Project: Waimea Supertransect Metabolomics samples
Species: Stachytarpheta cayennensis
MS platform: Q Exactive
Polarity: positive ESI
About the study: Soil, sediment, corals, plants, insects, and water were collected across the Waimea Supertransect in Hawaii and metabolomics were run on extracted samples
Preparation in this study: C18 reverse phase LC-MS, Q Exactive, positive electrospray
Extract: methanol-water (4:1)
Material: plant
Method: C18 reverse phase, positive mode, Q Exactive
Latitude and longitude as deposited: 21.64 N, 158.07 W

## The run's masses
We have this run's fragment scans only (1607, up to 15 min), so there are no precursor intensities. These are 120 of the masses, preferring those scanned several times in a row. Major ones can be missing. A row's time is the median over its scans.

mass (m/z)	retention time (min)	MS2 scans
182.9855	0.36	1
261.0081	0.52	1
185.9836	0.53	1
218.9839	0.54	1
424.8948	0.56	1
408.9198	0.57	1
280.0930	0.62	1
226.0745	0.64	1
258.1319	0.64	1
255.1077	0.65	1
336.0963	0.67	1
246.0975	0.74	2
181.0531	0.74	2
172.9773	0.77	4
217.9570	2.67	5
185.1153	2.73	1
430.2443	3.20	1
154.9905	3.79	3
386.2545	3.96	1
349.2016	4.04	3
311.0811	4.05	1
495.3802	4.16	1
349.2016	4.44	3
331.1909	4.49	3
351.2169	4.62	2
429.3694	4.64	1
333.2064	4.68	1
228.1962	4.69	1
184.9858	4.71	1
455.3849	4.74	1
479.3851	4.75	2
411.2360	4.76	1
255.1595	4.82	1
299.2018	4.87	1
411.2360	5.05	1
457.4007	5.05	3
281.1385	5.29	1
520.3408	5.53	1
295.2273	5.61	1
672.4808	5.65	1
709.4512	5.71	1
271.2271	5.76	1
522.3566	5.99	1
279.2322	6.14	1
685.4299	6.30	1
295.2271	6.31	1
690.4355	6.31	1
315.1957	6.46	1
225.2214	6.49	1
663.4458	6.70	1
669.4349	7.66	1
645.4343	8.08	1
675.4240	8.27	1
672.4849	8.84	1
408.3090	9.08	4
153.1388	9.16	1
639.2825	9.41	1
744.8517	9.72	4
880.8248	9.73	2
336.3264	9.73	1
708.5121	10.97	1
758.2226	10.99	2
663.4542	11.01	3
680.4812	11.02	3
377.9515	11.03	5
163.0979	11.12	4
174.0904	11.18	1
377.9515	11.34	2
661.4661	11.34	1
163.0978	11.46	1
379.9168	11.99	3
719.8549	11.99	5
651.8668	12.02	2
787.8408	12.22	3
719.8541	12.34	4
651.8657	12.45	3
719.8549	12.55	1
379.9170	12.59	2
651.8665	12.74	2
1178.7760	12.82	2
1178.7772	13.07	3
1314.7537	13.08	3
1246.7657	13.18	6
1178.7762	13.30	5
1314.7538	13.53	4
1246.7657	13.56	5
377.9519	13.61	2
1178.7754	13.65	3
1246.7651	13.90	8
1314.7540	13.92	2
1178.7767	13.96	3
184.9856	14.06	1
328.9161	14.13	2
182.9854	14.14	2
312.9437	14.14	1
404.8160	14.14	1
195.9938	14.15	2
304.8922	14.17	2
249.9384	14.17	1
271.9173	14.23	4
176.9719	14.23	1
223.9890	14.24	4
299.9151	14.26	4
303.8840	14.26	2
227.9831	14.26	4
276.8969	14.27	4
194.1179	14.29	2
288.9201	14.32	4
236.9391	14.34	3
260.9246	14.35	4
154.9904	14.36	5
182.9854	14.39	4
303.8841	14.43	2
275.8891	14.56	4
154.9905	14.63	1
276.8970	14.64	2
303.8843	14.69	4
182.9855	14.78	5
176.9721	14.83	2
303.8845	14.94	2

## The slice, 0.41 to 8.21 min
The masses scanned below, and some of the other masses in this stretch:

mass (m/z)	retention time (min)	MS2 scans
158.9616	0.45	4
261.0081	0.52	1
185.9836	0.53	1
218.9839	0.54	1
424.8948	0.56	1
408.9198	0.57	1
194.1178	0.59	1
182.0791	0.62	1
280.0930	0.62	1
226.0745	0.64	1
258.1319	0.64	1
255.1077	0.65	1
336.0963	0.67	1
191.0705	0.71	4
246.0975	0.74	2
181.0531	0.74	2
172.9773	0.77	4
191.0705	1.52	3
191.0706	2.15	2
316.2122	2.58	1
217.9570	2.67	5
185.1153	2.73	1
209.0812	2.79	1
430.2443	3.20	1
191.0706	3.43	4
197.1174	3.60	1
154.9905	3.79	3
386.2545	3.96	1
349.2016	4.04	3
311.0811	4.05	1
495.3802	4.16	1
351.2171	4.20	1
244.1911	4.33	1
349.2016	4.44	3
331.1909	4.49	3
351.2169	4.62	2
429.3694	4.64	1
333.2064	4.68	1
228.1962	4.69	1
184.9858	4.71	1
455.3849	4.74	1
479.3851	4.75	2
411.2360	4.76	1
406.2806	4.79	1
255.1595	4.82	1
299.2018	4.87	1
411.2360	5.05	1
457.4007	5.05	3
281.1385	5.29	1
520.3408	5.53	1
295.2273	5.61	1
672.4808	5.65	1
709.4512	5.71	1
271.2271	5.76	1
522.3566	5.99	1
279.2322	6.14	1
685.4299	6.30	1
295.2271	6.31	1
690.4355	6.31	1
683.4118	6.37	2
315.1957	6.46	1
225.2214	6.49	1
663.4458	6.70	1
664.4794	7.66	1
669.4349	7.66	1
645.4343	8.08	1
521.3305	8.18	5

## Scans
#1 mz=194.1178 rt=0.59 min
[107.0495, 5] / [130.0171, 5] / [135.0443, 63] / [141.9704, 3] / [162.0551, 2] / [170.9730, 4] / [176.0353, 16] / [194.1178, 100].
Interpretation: The ion is C11H16NO2+. A better scan would help confirm this.
Assigned peaks:
- 107.0495 = C7H7O+ (loss of C4H9NO)
- 135.0443 = C8H7O2+ (loss of C3H9N)
- 194.1178 = precursor

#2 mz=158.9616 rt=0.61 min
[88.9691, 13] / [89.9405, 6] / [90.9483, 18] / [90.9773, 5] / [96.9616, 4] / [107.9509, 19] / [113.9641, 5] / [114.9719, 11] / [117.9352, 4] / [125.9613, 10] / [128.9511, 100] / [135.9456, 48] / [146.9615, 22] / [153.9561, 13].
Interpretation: Likely salt cluster ion.

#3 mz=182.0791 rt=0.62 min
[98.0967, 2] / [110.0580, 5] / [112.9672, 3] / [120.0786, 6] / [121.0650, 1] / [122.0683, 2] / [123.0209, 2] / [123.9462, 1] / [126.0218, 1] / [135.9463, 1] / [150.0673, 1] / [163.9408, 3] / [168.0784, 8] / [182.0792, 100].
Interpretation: Ion formula probably C7H13NNaO3+. A better scan would help confirm this.

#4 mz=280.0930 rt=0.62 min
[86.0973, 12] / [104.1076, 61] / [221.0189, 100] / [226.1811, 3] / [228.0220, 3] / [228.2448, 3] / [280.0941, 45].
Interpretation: C8H20NO6P, seen as [M+Na]+; assigned to Glycero-3-phosphocholine, C[N+](C)(C)CCOP(=O)([O-])OCC(O)CO.
Candidates for C8H20NO6P [M+Na]+, with the chance of each:
- Glycero-3-phosphocholine, C[N+](C)(C)CCOP(=O)([O-])OCC(O)CO 98%
- not listed 2%
Assigned peaks:
- 86.0973 = C5H12N+
- 104.1076 = C5H14NO+ choline
- 221.0189 = C5H11NaO6P+ from *CCOP(=O)([O-])OCC(O)CO
- 280.0941 = precursor

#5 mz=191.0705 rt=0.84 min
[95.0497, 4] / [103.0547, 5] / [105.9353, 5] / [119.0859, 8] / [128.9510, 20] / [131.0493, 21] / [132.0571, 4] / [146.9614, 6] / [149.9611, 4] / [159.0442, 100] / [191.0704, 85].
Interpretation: The ion is C11H11O3+.
Assigned peaks:
- 103.0547 = C8H7+ (loss of C3H4O3)
- 119.0859 = C9H11+ (loss of C2O3)
- 131.0493 = C9H7O+ (loss of C2H4O2)
- 159.0442 = C10H7O2+ (loss of CH4O)
- 191.0704 = precursor

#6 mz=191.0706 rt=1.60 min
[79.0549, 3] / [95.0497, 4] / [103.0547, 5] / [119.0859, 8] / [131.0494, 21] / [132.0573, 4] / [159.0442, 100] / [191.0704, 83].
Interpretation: Level 3: related to the [M+H-H2O]+ ion of Sinapyl alcohol, COc1cc(C=CCO)cc(OC)c1O, with -H2 (-2.0157 Da). 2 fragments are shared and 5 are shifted. Ion formula C11H11O3+. The formula is firmer than the structure.
Assigned peaks:
- 79.0549 = C6H7+
- 95.0497 = C6H7O+ (loss of C5H4O2)
- 103.0547 = C8H7+ (loss of C3H4O3)
- 119.0859 = C9H11+ (loss of C2O3)
- 131.0494 = C9H7O+ (loss of C2H4O2)
- 159.0442 = C10H7O2+ (loss of CH4O)
- 191.0704 = precursor

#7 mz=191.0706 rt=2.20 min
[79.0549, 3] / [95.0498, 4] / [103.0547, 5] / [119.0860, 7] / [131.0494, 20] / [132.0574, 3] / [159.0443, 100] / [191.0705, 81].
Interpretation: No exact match. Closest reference: Sinapyl alcohol, COc1cc(C=CCO)cc(OC)c1O ([M+H-H2O]+ 193.0859), shifted by -2.0157 (-H2). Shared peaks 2, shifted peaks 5. Ion formula C11H11O3+. The scaffold is a hypothesis.
Assigned peaks:
- 79.0549 = C6H7+
- 95.0498 = C6H7O+ (loss of C5H4O2)
- 103.0547 = C8H7+ (loss of C3H4O3)
- 119.0860 = C9H11+ (loss of C2O3)
- 131.0494 = C9H7O+ (loss of C2H4O2)
- 159.0443 = C10H7O2+ (loss of CH4O)
- 191.0705 = precursor

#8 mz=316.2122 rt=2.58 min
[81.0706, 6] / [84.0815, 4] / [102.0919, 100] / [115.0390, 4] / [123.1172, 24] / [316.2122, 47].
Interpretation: C16H30NO5+; most likely C16H29NO5 as [M+H]+. No structure assigned. Likely class: Fatty Acyls.
Candidates for C16H29NO5 [M+H]+, with the chance of each:
- COC(=O)CCC(=O)OCCN1C(C)(C)CC(O)CC1(C)C 11%
- CC1(C)CC(OC(=O)CCCC(=O)O)CC(C)(C)N1CCO (in silico) 3%
- COC(=O)CCC(=O)OC1CC(C)(C)N(CCO)C(C)(C)C1 (in silico) 3%
- not listed 83%
Assigned peaks:
- 81.0706 = C6H9+
- 84.0815 = C5H10N+
- 102.0919 = C5H12NO+
- 123.1172 = C9H15+
- 316.2122 = precursor

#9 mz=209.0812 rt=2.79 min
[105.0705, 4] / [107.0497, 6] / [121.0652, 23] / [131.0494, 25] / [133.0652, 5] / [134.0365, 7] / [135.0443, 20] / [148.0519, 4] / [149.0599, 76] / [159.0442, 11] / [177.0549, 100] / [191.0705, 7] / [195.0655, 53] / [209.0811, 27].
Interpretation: The ion is C11H13O4+.
Assigned peaks:
- 107.0497 = C7H7O+
- 121.0652 = C8H9O+ (loss of C3H4O3)
- 131.0494 = C9H7O+ (loss of C2H6O3)
- 133.0652 = C9H9O+ (loss of C2H4O3)
- 135.0443 = C8H7O2+ (loss of C3H6O2)
- 149.0599 = C9H9O2+ (loss of C2H4O2)
- 159.0442 = C10H7O2+
- 177.0549 = C10H9O3+ (loss of CH4O)
- 191.0705 = C11H11O3+ (loss of H2O)
- 195.0655 = C10H11O4+ (loss of CH2)
- 209.0811 = precursor

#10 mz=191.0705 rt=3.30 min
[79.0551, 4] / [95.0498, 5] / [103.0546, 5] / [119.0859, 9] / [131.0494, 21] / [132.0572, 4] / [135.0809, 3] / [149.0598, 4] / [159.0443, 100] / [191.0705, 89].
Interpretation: The ion is C11H11O3+.
Assigned peaks:
- 95.0498 = C6H7O+ (loss of C5H4O2)
- 103.0546 = C8H7+ (loss of C3H4O3)
- 119.0859 = C9H11+ (loss of C2O3)
- 131.0494 = C9H7O+ (loss of C2H4O2)
- 149.0598 = C9H9O2+ (loss of C2H2O)
- 159.0443 = C10H7O2+ (loss of CH4O)
- 191.0705 = precursor

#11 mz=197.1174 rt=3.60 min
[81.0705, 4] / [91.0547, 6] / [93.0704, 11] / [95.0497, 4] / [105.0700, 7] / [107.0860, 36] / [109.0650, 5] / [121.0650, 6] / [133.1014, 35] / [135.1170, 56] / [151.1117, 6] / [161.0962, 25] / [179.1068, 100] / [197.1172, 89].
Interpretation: [M+H]+ of Loliolide (C11H16O3); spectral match. CC1(C)CC(O)CC2(C)OC(=O)C=C12.
Assigned peaks:
- 81.0705 = C6H9+
- 91.0547 = C7H7+
- 93.0704 = C7H9+
- 95.0497 = C6H7O+
- 105.0700 = C8H9+ (loss of C3H8O3)
- 107.0860 = C8H11+ (loss of C3H6O3)
- 109.0650 = C7H9O+ (loss of C4H8O2)
- 121.0650 = C8H9O+ (loss of C3H8O2)
- 133.1014 = C10H13+ (loss of CH2O2 + H2O)
- 135.1170 = C10H15+ (loss of CH2O3)
- 151.1117 = C10H15O+ (loss of CH2O2)
- 161.0962 = C11H13O+ (loss of 2 H2O)
- 179.1068 = C11H15O2+ (loss of H2O)
- 197.1172 = precursor

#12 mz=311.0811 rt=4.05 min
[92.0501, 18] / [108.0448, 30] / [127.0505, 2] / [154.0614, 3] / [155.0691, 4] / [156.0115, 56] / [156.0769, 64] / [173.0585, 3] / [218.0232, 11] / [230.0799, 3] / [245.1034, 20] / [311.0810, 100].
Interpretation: Neutral formula C12H14N4O4S ([M+H]+); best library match Sulfadimethoxine, SMILES COc1cc(NS(=O)(=O)c2ccc(N)cc2)nc(OC)n1.
Assigned peaks:
- 92.0501 = C6H6N+ from *c1ccc(N)cc1
- 108.0448 = C6H6NO+
- 127.0505 = C5H7N2O2+
- 154.0614 = C6H8N3O2+ from *Nc1cc(OC)nc(OC)n1
- 156.0115 = C6H6NO2S+ from *S(=O)(=O)c1ccc(N)cc1
- 156.0769 = C6H10N3O2+ from *Nc1cc(OC)nc(OC)n1
- 218.0232 = C6H8N3O4S+ from *S(=O)(=O)Nc1cc(OC)nc(OC)n1
- 245.1034 = C12H13N4O2+ (loss of H2O2S)
- 311.0810 = precursor

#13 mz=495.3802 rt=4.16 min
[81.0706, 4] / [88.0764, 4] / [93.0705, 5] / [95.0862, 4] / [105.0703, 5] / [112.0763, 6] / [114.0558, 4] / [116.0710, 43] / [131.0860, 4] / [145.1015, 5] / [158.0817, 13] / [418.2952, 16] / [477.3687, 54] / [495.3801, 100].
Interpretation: Ion formula probably C28H51N2O5+.

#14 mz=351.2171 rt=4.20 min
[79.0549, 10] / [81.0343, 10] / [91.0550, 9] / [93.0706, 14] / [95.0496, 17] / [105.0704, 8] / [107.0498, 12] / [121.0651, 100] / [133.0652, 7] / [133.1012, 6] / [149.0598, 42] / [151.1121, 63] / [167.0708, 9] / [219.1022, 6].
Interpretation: The ion is C20H31O5+.
Assigned peaks:
- 79.0549 = C6H7+
- 81.0343 = C5H5O+
- 91.0550 = C7H7+
- 93.0706 = C7H9+
- 95.0496 = C6H7O+
- 105.0704 = C8H9+
- 107.0498 = C7H7O+
- 121.0651 = C8H9O+
- 133.0652 = C9H9O+
- 133.1012 = C10H13+
- 149.0598 = C9H9O2+
- 151.1121 = C10H15O+
- 167.0708 = C9H11O3+
- 219.1022 = C13H15O3+

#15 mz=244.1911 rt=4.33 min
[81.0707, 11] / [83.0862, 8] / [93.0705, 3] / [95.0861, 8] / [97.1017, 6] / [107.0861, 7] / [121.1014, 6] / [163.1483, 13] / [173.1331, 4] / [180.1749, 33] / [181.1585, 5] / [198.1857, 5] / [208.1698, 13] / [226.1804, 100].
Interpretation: C13H26NO3+; most likely C13H25NO3 as [M+H]+. No structure assigned.
Candidates for C13H25NO3 [M+H]+, with the chance of each:
- 13-amino-13-oxotridecanoic acid, NC(=O)CCCCCCCCCCCC(=O)O (in silico) 21%
- not listed 79%
Assigned peaks:
- 81.0707 = C6H9+
- 83.0862 = C6H11+
- 95.0861 = C7H11+
- 97.1017 = C7H13+
- 107.0861 = C8H11+
- 121.1014 = C9H13+
- 163.1483 = C12H19+
- 180.1749 = C12H22N+ (loss of CH2O2 + H2O)
- 181.1585 = C12H21O+ (loss of CH5NO2)
- 198.1857 = C12H24NO+ (loss of CH2O2)
- 208.1698 = C13H22NO+ (loss of 2 H2O)
- 226.1804 = C13H24NO2+ (loss of H2O)

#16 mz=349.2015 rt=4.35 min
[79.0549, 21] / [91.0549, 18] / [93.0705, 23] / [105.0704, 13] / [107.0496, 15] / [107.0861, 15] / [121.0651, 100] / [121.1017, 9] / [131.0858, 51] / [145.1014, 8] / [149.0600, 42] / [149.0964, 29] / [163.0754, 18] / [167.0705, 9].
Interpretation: The ion is C20H29O5+.
Assigned peaks:
- 79.0549 = C6H7+
- 91.0549 = C7H7+
- 93.0705 = C7H9+
- 105.0704 = C8H9+
- 107.0496 = C7H7O+
- 107.0861 = C8H11+
- 121.0651 = C8H9O+
- 121.1017 = C9H13+
- 131.0858 = C10H11+
- 145.1014 = C11H13+
- 149.0600 = C9H9O2+
- 149.0964 = C10H13O+
- 163.0754 = C10H11O2+
- 167.0705 = C9H11O3+

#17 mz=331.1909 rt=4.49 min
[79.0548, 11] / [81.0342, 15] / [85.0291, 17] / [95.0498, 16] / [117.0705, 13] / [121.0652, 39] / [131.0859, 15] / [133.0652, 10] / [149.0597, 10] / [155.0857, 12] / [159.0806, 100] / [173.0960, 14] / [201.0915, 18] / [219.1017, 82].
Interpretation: The ion is C20H27O4+.
Assigned peaks:
- 79.0548 = C6H7+
- 81.0342 = C5H5O+
- 85.0291 = C4H5O2+
- 95.0498 = C6H7O+
- 117.0705 = C9H9+
- 121.0652 = C8H9O+
- 131.0859 = C10H11+
- 133.0652 = C9H9O+
- 149.0597 = C9H9O2+
- 155.0857 = C12H11+
- 159.0806 = C11H11O+
- 173.0960 = C12H13O+
- 201.0915 = C13H13O2+
- 219.1017 = C13H15O3+

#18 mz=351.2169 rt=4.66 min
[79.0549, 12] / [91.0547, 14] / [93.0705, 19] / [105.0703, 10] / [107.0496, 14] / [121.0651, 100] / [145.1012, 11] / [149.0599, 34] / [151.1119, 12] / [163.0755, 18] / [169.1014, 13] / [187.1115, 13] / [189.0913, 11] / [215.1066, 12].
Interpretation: The ion is C20H31O5+.
Assigned peaks:
- 79.0549 = C6H7+
- 91.0547 = C7H7+
- 93.0705 = C7H9+
- 105.0703 = C8H9+
- 107.0496 = C7H7O+
- 121.0651 = C8H9O+
- 145.1012 = C11H13+
- 149.0599 = C9H9O2+
- 151.1119 = C10H15O+
- 163.0755 = C10H11O2+
- 169.1014 = C13H13+
- 187.1115 = C13H15O+
- 189.0913 = C12H13O2+

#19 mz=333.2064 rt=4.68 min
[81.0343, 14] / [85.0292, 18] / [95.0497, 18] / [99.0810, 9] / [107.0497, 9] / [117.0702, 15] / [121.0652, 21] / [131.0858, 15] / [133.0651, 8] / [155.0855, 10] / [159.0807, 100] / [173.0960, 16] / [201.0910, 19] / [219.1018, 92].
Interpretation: The ion is C20H29O4+.
Assigned peaks:
- 81.0343 = C5H5O+
- 85.0292 = C4H5O2+
- 95.0497 = C6H7O+
- 99.0810 = C6H11O+
- 107.0497 = C7H7O+
- 117.0702 = C9H9+
- 121.0652 = C8H9O+
- 131.0858 = C10H11+
- 133.0651 = C9H9O+
- 155.0855 = C12H11+
- 159.0807 = C11H11O+
- 173.0960 = C12H13O+
- 201.0910 = C13H13O2+
- 219.1018 = C13H15O3+

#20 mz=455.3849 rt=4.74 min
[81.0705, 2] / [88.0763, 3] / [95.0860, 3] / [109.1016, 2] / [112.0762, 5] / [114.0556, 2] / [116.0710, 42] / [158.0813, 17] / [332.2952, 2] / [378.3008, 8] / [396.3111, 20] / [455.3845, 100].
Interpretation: The ion is C26H51N2O4+.
Assigned peaks:
- 81.0705 = C6H9+
- 88.0763 = C4H10NO+
- 95.0860 = C7H11+
- 109.1016 = C8H13+
- 112.0762 = C6H10NO+
- 114.0556 = C5H8NO2+
- 116.0710 = C5H10NO2+
- 158.0813 = C7H12NO3+
- 378.3008 = C23H40NO3+
- 396.3111 = C23H42NO4+ (loss of C3H9N)
- 455.3845 = precursor

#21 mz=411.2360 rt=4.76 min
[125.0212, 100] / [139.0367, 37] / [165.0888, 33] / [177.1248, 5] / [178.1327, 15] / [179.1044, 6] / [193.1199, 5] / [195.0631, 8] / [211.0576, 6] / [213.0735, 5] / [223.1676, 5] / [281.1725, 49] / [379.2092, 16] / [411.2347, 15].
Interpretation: Ranked ion formulas (unconfirmed): C20H36NaO7+ 0.23. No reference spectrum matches.

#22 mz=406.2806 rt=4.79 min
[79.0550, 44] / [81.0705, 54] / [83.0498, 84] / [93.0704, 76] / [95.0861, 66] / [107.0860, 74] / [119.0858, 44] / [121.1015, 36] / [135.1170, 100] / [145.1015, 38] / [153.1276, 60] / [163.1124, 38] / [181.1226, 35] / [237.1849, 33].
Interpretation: Best formula C20H36O7 as [M+NH4]+; not identified further.
Assigned peaks:
- 79.0550 = C6H7+
- 81.0705 = C6H9+
- 83.0498 = C5H7O+
- 93.0704 = C7H9+
- 95.0861 = C7H11+
- 107.0860 = C8H11+
- 119.0858 = C9H11+
- 121.1015 = C9H13+
- 135.1170 = C10H15+
- 145.1015 = C11H13+
- 153.1276 = C10H17O+
- 163.1124 = C11H15O+
- 181.1226 = C11H17O2+

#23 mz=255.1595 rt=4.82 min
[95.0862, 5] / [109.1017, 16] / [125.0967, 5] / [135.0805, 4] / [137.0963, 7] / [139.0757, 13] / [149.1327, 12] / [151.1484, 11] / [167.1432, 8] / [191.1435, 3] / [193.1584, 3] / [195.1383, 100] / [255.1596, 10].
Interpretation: C14H23O4+; most likely C14H22O4 as [M+H]+. No structure assigned.
Assigned peaks:
- 95.0862 = C7H11+
- 109.1017 = C8H13+
- 125.0967 = C8H13O+
- 135.0805 = C9H11O+
- 137.0963 = C9H13O+
- 139.0757 = C8H11O2+
- 149.1327 = C11H17+
- 151.1484 = C11H19+
- 167.1432 = C11H19O+ (loss of C3H4O3)
- 195.1383 = C12H19O2+ (loss of C2H4O2)
- 255.1596 = precursor

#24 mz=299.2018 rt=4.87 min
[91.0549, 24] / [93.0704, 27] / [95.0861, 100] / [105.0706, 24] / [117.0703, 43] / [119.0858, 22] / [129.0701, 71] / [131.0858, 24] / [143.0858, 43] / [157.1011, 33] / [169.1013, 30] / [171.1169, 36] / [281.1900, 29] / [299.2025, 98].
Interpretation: The ion is C20H27O2+.
Assigned peaks:
- 91.0549 = C7H7+
- 93.0704 = C7H9+
- 95.0861 = C7H11+
- 105.0706 = C8H9+
- 117.0703 = C9H9+
- 119.0858 = C9H11+
- 129.0701 = C10H9+
- 131.0858 = C10H11+
- 143.0858 = C11H11+
- 157.1011 = C12H13+
- 169.1013 = C13H13+
- 171.1169 = C13H15+
- 281.1900 = C20H25O+ (loss of H2O)
- 299.2025 = precursor

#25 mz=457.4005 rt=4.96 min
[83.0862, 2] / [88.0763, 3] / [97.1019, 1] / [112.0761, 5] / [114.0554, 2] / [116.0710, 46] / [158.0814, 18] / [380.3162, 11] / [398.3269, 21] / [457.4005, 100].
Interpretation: The ion is C26H53N2O4+.
Assigned peaks:
- 88.0763 = C4H10NO+
- 112.0761 = C6H10NO+
- 116.0710 = C5H10NO2+
- 158.0814 = C7H12NO3+
- 380.3162 = C23H42NO3+
- 398.3269 = C23H44NO4+ (loss of C3H9N)
- 457.4005 = precursor

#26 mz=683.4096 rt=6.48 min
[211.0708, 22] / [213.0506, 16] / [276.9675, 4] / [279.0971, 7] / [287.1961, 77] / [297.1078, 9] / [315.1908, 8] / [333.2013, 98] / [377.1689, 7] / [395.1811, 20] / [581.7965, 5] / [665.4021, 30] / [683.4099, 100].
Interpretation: Losses from the precursor: H2O to 665.4021. Formula: undetermined. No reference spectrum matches.

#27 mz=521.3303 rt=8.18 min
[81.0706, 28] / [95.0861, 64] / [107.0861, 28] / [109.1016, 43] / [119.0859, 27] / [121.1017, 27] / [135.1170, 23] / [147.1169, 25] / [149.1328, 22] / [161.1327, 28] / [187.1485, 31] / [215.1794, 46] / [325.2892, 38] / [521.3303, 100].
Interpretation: Formula: undetermined. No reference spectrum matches.

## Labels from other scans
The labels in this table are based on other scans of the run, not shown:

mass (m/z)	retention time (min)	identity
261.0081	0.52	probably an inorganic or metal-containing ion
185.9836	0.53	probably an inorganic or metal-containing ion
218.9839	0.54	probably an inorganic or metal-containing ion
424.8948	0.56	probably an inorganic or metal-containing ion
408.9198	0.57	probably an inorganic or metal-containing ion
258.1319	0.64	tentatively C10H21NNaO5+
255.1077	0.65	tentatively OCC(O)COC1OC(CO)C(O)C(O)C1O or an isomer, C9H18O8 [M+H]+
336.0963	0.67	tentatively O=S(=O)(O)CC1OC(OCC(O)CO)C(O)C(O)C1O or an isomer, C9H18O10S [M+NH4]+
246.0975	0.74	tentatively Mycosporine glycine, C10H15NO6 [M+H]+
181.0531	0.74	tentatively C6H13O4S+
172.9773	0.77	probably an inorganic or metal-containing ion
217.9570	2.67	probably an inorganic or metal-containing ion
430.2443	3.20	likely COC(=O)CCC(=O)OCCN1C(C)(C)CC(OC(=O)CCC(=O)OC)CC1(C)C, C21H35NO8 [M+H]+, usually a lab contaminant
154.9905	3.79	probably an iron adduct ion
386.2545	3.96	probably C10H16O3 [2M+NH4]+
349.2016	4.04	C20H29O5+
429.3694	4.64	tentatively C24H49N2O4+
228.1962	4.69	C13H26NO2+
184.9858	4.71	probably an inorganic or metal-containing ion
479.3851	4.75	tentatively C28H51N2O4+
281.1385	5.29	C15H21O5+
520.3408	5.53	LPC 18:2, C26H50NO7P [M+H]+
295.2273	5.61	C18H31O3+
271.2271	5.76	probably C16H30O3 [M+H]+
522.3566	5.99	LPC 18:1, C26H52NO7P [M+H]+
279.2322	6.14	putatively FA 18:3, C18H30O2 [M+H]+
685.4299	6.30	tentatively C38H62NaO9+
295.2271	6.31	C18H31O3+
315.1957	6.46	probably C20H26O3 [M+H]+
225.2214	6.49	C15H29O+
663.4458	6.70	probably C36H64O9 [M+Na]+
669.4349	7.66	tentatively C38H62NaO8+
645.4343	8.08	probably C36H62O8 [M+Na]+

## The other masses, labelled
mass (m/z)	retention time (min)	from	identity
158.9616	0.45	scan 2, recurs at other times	probably a salt cluster ion (perhaps background, or a peak's tail)
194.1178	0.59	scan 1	probably C11H16NO2+
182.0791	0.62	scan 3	tentatively C7H13NNaO3+
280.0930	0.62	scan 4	Glycero-3-phosphocholine, C8H20NO6P [M+Na]+
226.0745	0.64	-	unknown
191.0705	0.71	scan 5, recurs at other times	C11H11O3+ (perhaps background, or a peak's tail)
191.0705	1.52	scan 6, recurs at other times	C11H11O3+ (perhaps background, or a peak's tail)
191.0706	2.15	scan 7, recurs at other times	C11H11O3+ (perhaps background, or a peak's tail)
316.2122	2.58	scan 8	probably C16H29NO5 [M+H]+
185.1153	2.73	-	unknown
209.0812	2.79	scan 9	C11H13O4+
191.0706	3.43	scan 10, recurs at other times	C11H11O3+ (perhaps background, or a peak's tail)
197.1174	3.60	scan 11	putatively Loliolide, C11H16O3 [M+H]+
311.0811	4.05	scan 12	putatively Sulfadimethoxine, C12H14N4O4S [M+H]+, often an added standard
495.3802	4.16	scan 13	tentatively C28H51N2O5+
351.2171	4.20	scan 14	C20H31O5+
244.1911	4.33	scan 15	probably C13H25NO3 [M+H]+
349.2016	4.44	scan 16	C20H29O5+
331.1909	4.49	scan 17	C20H27O4+
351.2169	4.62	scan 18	C20H31O5+
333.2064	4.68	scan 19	C20H29O4+
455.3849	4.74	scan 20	C26H51N2O4+
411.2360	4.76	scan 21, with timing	probably [M+Na]+ of the molecule that gives 406.2806 (C20H36O7)
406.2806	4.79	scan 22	probably C20H36O7 [M+NH4]+
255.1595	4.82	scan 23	probably C14H22O4 [M+H]+
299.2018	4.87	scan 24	C20H27O2+
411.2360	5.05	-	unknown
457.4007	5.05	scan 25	C26H53N2O4+
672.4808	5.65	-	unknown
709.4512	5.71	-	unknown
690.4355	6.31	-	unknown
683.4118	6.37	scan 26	unknown
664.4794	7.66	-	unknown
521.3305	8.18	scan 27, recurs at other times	unknown (perhaps background, or a peak's tail)

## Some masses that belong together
- At 4.79 min, 2 masses probably come from one molecule, C20H36O7: 406.2806 [M+NH4]+ and 411.2360 [M+Na]+.